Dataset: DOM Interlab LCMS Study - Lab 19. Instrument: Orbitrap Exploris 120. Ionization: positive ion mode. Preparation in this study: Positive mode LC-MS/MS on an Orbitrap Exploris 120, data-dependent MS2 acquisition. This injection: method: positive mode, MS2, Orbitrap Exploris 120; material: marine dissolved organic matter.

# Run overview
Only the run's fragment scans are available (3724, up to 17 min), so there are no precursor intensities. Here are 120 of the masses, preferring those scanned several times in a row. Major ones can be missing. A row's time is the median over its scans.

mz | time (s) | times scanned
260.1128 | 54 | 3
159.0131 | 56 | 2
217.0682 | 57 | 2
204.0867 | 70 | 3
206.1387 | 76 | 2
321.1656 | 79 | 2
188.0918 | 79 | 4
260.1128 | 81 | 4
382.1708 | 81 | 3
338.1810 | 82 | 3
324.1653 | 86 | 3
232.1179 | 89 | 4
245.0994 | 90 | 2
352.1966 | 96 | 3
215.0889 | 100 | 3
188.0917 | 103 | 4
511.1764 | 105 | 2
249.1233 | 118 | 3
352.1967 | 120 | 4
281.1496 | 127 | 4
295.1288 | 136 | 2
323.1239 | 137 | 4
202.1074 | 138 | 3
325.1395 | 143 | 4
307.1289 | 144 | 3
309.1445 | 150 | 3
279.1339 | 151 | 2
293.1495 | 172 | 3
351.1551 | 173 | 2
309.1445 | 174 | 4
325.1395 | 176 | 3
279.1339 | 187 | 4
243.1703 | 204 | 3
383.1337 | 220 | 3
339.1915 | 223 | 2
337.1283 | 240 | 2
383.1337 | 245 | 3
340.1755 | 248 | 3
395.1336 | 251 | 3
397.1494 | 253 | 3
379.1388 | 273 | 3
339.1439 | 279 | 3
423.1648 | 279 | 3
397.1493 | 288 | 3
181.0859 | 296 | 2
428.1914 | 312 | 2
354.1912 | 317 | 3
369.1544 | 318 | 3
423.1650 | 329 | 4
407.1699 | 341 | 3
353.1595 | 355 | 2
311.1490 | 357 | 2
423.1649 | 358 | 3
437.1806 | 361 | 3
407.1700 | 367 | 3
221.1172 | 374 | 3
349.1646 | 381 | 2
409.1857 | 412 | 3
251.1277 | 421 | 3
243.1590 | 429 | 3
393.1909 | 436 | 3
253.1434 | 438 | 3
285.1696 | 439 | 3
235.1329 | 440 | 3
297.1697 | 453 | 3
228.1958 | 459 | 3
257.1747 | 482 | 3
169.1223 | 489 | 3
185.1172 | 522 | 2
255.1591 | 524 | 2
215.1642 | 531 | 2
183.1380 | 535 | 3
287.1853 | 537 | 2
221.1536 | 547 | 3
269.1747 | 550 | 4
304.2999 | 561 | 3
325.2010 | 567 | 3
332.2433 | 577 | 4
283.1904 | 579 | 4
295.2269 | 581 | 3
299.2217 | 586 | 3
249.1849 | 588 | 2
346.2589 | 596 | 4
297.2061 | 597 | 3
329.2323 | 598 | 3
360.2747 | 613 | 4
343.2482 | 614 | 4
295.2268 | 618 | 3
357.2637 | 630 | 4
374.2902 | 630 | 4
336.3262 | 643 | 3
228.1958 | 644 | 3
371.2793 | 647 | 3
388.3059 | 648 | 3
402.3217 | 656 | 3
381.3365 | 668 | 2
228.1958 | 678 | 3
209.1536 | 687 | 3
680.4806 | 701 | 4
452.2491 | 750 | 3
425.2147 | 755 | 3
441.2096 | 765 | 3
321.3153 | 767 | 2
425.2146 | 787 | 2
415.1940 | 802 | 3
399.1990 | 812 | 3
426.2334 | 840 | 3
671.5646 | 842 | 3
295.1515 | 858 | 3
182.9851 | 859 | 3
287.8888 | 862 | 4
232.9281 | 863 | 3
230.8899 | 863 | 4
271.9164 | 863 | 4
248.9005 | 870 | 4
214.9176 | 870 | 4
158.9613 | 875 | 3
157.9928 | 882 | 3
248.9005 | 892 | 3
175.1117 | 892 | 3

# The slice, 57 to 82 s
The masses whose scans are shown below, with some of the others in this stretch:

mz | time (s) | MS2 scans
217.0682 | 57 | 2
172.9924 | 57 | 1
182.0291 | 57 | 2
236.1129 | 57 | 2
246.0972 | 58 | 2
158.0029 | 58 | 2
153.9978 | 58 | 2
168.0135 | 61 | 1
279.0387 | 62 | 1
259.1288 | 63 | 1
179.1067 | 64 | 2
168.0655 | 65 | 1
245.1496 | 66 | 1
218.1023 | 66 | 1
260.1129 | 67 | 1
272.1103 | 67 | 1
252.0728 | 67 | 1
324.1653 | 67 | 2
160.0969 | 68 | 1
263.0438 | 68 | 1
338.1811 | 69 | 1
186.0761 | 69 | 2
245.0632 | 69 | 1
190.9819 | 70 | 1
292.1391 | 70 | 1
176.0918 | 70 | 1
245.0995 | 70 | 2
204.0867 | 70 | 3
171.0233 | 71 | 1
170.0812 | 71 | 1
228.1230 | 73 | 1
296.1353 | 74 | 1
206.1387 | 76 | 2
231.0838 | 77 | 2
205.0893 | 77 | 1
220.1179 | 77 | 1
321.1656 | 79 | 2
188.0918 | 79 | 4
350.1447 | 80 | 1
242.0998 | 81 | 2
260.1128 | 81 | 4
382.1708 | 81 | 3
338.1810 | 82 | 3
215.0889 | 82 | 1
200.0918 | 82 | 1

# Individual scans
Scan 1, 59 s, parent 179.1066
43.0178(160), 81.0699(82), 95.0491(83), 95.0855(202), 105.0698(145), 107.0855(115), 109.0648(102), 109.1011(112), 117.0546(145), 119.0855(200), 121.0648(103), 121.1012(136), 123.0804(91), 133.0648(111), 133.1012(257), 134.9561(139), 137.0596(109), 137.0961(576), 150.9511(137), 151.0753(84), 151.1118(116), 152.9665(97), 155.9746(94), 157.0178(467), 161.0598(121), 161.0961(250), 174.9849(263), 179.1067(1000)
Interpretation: Assigned ions: 161.0961 C11H13O+, 133.1012 C10H13+, 119.0855 C9H11+, 95.0855 C7H11+. The ion is C11H15O2+.

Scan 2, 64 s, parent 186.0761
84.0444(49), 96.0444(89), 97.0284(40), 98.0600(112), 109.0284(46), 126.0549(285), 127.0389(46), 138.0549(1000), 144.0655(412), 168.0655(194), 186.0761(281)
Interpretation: Fragments: 168.0655 C8H10NO3+, 144.0655 C6H10NO3+, 138.0549 C7H8NO2+, 126.0549 C6H8NO2+. The ion is C8H12NO4+. Class: Organooxygen compounds. May be an in-source fragment.

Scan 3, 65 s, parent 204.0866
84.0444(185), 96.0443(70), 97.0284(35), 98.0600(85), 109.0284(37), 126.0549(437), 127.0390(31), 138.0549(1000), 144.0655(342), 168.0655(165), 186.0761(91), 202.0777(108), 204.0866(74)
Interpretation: Peaks explained: 186.0761 C8H12NO4+, 168.0655 C8H10NO3+, 144.0655 C6H10NO3+, 138.0549 C7H8NO2+, 126.0549 C6H8NO2+, 84.0444 C4H6NO+. The ion is C8H14NO5+. Class: Organooxygen compounds. May be an in-source fragment.

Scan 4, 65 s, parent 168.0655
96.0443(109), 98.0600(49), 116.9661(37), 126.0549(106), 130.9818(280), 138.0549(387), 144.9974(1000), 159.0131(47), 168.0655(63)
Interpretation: Precursor loses CH2O to 138.0549, C2H2O to 126.0549. Fragments: 138.0549 C7H8NO2+, 126.0549 C6H8NO2+, 98.0600 C5H8NO+, 96.0443 C5H6NO+. Tentative composition C8H10NO3+. May be an in-source fragment. Some main peaks are unassigned, so the spectrum may be mixed.

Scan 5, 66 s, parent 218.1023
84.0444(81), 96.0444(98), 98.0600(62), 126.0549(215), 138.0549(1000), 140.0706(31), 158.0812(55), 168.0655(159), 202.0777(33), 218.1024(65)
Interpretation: Peaks explained: 168.0655 C8H10NO3+, 138.0549 C7H8NO2+, 126.0549 C6H8NO2+. The ion is C9H16NO5+. Class: Organooxygen compounds. May be an in-source fragment.

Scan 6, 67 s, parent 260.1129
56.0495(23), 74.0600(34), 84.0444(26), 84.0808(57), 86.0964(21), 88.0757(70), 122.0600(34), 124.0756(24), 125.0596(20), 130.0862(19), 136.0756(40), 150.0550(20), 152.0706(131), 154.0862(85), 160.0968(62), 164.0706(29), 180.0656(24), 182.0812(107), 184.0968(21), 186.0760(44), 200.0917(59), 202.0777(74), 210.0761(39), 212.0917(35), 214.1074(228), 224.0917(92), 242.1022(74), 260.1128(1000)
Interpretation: Peaks explained: 214.1074 C10H16NO4+, 182.0812 C9H12NO3+, 152.0706 C8H10NO2+. The ion is C11H18NO6+. Class: Carboxylic acids and derivatives.

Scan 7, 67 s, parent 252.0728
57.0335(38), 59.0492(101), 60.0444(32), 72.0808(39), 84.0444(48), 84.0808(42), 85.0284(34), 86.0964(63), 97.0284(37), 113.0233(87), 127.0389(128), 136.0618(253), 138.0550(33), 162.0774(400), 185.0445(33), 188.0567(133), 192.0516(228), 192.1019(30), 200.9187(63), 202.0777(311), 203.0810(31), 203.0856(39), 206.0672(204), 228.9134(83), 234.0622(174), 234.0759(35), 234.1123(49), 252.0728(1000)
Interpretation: Precursor loses H2O to 234.0622, CH2O2 to 206.0672, C2H4O2 to 192.0516, CH2O2 + H2O to 188.0567. Assigned ions: 234.0622 C9H8N5O3+, 206.0672 C8H8N5O2+, 192.0516 C7H6N5O2+, 188.0567 C8H6N5O+, 162.0774 C7H8N5+, 136.0618 C5H6N5+. Tentatively 2-(9H-purin-6-ylamino)butanedioic acid, O=C(O)CC(Nc1ncnc2[nH]cnc12)C(=O)O or a related isomer (C9H9N5O4, [M+H]+). Class: Carboxylic acids and derivatives.
Structure candidates for C9H9N5O4 [M+H]+, most likely first: 2-(9H-purin-6-ylamino)butanedioic acid, O=C(O)CC(Nc1ncnc2[nH]cnc12)C(=O)O, p=0.16; none of these, p=0.84

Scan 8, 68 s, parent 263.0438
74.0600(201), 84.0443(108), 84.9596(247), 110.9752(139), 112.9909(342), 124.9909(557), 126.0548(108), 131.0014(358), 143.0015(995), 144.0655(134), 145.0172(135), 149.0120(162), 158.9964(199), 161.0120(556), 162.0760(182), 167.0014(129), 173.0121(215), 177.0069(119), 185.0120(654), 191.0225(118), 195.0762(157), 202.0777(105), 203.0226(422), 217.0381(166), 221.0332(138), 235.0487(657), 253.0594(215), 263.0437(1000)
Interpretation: Reads as calcium adduct ion (CaC8H15O7+).

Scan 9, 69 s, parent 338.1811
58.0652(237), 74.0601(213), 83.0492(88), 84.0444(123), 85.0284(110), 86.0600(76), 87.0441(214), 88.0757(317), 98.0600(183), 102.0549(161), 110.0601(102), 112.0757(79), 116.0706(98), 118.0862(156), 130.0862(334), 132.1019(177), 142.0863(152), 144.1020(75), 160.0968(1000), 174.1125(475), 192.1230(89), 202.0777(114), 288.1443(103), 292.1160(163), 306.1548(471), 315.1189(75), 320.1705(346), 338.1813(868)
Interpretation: Assigned ions: 174.1125 C8H16NO3+, 160.0968 C7H14NO3+. The ion is C14H28NO8+. Class: Organooxygen compounds.

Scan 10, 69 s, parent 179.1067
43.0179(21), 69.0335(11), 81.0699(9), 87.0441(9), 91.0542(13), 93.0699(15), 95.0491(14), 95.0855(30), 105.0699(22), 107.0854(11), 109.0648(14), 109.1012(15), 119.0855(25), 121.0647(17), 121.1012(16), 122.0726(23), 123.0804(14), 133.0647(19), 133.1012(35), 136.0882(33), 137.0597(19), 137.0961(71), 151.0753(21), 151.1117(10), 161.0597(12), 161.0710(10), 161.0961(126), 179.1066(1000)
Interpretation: Peaks explained: 161.0961 C11H13O+, 133.1012 C10H13+, 95.0855 C7H11+. Likely formula C11H14O2 ([M+H]+, ion C11H15O2+). Class: Organooxygen compounds.
Structure candidates for C11H14O2 [M+H]+, most likely first: 3-acetyl-2,4,4-trimethylcyclohexa-2,5-dien-1-one, CC(=O)C1=C(C)C(=O)C=CC1(C)C, p=0.16; 2,6-dimethyl-6-(2-oxopropyl)cyclohexa-2,4-dien-1-one, CC(=O)CC1(C)C=CC=C(C)C1=O, p=0.10; 5-acetyl-4,6,6-trimethylcyclohexa-2,4-dien-1-one, CC(=O)C1=C(C)C=CC(=O)C1(C)C, p=0.07; none of these, p=0.67

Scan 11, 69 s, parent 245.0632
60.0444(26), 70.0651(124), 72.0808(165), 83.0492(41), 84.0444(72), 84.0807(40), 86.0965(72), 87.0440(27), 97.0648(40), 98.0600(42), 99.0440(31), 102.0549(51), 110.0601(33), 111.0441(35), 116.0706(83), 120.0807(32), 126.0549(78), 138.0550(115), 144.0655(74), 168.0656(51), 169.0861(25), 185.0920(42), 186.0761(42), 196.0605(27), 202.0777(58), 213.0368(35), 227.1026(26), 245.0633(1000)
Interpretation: Precursor loses CH4O to 213.0368. Low-mass fragments fit 138.0550 C7H8NO2+, 126.0549 C6H8NO2+, 102.0549 C4H8NO2+, 84.0444 C4H6NO+, 70.0651 C4H8N+.

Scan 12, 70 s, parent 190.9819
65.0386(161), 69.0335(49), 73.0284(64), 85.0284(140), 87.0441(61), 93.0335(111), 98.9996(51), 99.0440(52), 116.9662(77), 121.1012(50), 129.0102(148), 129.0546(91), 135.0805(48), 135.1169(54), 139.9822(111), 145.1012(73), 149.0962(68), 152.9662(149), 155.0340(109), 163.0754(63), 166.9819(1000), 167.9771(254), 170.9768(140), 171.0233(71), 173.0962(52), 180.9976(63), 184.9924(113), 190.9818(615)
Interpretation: Reads as metal adduct ion.

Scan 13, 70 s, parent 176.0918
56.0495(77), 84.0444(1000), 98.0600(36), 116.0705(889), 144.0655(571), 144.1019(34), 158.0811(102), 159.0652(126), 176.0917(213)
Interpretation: Precursor loses NH3 to 159.0652, H2O to 158.0811, CH4O to 144.0655, C2H4O2 to 116.0705. Peaks explained: 159.0652 C7H11O4+, 144.0655 C6H10NO3+, 116.0705 C5H10NO2+, 84.0444 C4H6NO+. Tentatively dimethyl 2-aminopentanedioate, COC(=O)CCC(N)C(=O)OC (C7H13NO4, [M+H]+). Class: Carboxylic acids and derivatives.
Structure candidates for C7H13NO4 [M+H]+, most likely first: dimethyl 2-aminopentanedioate, COC(=O)CCC(N)C(=O)OC, p=0.70; none of these, p=0.30

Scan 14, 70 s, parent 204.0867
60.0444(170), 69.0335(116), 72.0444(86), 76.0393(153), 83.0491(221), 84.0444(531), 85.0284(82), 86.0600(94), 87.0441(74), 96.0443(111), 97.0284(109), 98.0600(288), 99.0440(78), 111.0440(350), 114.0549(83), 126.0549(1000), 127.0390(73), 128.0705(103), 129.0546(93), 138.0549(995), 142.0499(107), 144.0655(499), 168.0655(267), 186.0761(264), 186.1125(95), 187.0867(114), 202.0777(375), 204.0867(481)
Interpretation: Fragments: 138.0549 C7H8NO2+, 126.0549 C6H8NO2+, 84.0444 C4H6NO+. The ion is C8H14NO5+.

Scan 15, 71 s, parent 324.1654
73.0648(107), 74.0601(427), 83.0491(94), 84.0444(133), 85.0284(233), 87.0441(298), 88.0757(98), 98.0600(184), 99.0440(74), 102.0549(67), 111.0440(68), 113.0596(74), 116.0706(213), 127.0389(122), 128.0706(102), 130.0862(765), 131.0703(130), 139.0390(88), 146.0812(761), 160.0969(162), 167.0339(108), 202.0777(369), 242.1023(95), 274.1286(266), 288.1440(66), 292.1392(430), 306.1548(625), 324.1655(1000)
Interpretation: Assigned product ions: 306.1548 C13H24NO7+, 292.1392 C12H22NO7+, 146.0812 C6H12NO3+, 130.0862 C6H12NO2+. The ion is C13H26NO8+. Class: Organooxygen compounds.

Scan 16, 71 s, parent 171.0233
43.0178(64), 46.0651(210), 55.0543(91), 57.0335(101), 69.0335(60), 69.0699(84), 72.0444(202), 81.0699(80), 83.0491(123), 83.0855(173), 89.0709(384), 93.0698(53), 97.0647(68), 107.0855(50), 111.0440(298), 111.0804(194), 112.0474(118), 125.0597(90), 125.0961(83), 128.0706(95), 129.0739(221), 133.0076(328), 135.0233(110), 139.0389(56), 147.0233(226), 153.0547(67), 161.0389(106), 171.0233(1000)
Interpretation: Low-mass fragments fit 111.0440 C6H7O2+, 83.0491 C5H7O+, 72.0444 C3H6NO+, 57.0335 C3H5O+, 55.0543 C4H7+.

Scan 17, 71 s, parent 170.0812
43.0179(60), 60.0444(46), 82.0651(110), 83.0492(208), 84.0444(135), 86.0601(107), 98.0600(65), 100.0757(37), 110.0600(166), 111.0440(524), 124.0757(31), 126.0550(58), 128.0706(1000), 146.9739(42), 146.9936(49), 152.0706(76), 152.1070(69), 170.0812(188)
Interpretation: Assigned ions: 152.0706 C8H10NO2+, 128.0706 C6H10NO2+, 111.0440 C6H7O2+, 110.0600 C6H8NO+, 83.0492 C5H7O+, 82.0651 C5H8N+. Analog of 2-Acetamidophenol (CC(=O)Nc1ccccc1O); mass difference +18.0106, +H2O. That gives C8H12NO3+. The formula is firmer than the structure.

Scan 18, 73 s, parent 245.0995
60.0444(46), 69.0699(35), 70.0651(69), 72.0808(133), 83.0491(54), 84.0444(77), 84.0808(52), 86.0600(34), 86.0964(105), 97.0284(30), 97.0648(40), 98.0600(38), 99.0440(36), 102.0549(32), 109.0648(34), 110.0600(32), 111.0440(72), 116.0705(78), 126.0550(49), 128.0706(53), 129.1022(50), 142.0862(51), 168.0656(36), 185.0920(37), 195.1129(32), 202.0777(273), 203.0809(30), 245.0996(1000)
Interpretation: Low-mass fragments fit 116.0705 C5H10NO2+, 86.0964 C5H12N+, 84.0444 C4H6NO+, 72.0808 C4H10N+, 70.0651 C4H8N+.

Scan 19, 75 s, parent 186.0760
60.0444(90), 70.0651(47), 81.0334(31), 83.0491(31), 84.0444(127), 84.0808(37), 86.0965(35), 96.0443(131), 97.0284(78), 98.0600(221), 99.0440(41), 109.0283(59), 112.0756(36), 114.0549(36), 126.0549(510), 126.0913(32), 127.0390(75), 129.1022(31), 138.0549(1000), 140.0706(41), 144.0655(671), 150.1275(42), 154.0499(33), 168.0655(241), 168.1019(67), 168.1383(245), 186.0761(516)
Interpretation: Peaks explained: 144.0655 C6H10NO3+, 138.0549 C7H8NO2+, 126.0549 C6H8NO2+. The ion is C8H12NO4+.

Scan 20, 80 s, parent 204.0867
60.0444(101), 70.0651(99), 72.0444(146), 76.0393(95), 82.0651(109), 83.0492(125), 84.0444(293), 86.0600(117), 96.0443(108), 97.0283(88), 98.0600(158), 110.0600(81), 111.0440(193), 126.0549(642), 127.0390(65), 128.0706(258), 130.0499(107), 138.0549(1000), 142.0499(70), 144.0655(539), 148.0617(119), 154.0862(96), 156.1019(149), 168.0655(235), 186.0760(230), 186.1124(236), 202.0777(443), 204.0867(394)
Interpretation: Assigned ions: 144.0655 C6H10NO3+, 138.0549 C7H8NO2+, 126.0549 C6H8NO2+, 84.0444 C4H6NO+. The ion is C8H14NO5+.

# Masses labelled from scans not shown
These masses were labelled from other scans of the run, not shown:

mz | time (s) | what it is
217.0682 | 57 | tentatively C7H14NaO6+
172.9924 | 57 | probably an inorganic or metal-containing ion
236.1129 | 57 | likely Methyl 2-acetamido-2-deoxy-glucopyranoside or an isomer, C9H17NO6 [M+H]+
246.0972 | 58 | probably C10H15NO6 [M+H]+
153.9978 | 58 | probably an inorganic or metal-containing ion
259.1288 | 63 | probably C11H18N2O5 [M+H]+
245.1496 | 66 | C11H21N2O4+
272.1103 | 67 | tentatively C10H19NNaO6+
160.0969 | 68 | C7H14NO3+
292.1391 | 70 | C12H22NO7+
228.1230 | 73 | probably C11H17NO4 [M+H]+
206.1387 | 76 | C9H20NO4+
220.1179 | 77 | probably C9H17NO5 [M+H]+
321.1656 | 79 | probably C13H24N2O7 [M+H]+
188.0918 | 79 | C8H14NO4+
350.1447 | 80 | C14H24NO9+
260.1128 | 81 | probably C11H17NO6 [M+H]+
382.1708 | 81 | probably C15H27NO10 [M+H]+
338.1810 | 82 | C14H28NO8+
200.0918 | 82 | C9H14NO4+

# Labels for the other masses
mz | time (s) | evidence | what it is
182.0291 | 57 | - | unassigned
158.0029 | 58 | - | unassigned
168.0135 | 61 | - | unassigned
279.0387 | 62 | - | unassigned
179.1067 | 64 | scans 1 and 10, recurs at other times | probably C11H14O2 [M+H]+ (perhaps background, or a peak's tail)
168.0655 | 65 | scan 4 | tentatively C8H10NO3+ (the spectrum may be mixed)
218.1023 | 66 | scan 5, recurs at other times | C9H16NO5+ (perhaps background, or a peak's tail)
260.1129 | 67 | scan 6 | C11H18NO6+
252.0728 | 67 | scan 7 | tentatively 2-(9H-purin-6-ylamino)butanedioic acid or an isomer, C9H9N5O4 [M+H]+
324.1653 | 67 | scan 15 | C13H26NO8+
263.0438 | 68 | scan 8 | probably a calcium adduct ion
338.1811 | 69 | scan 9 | C14H28NO8+
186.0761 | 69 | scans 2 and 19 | C8H12NO4+
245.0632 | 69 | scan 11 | unassigned
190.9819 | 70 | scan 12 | probably a metal adduct ion
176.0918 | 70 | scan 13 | tentatively dimethyl 2-aminopentanedioate, C7H13NO4 [M+H]+
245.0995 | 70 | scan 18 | unassigned
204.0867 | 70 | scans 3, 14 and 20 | C8H14NO5+
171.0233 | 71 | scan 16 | unassigned
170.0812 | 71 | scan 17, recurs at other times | C8H12NO3+ (perhaps background, or a peak's tail)
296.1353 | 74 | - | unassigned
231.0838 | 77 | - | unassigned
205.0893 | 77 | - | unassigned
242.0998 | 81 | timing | probably [M+Na]+ of the molecule that gives 220.1179 (C9H17NO5)
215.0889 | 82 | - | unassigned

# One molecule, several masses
- At 77 s, 2 masses probably come from one molecule, C9H17NO5: 220.1179 [M+H]+ and 242.0998 [M+Na]+.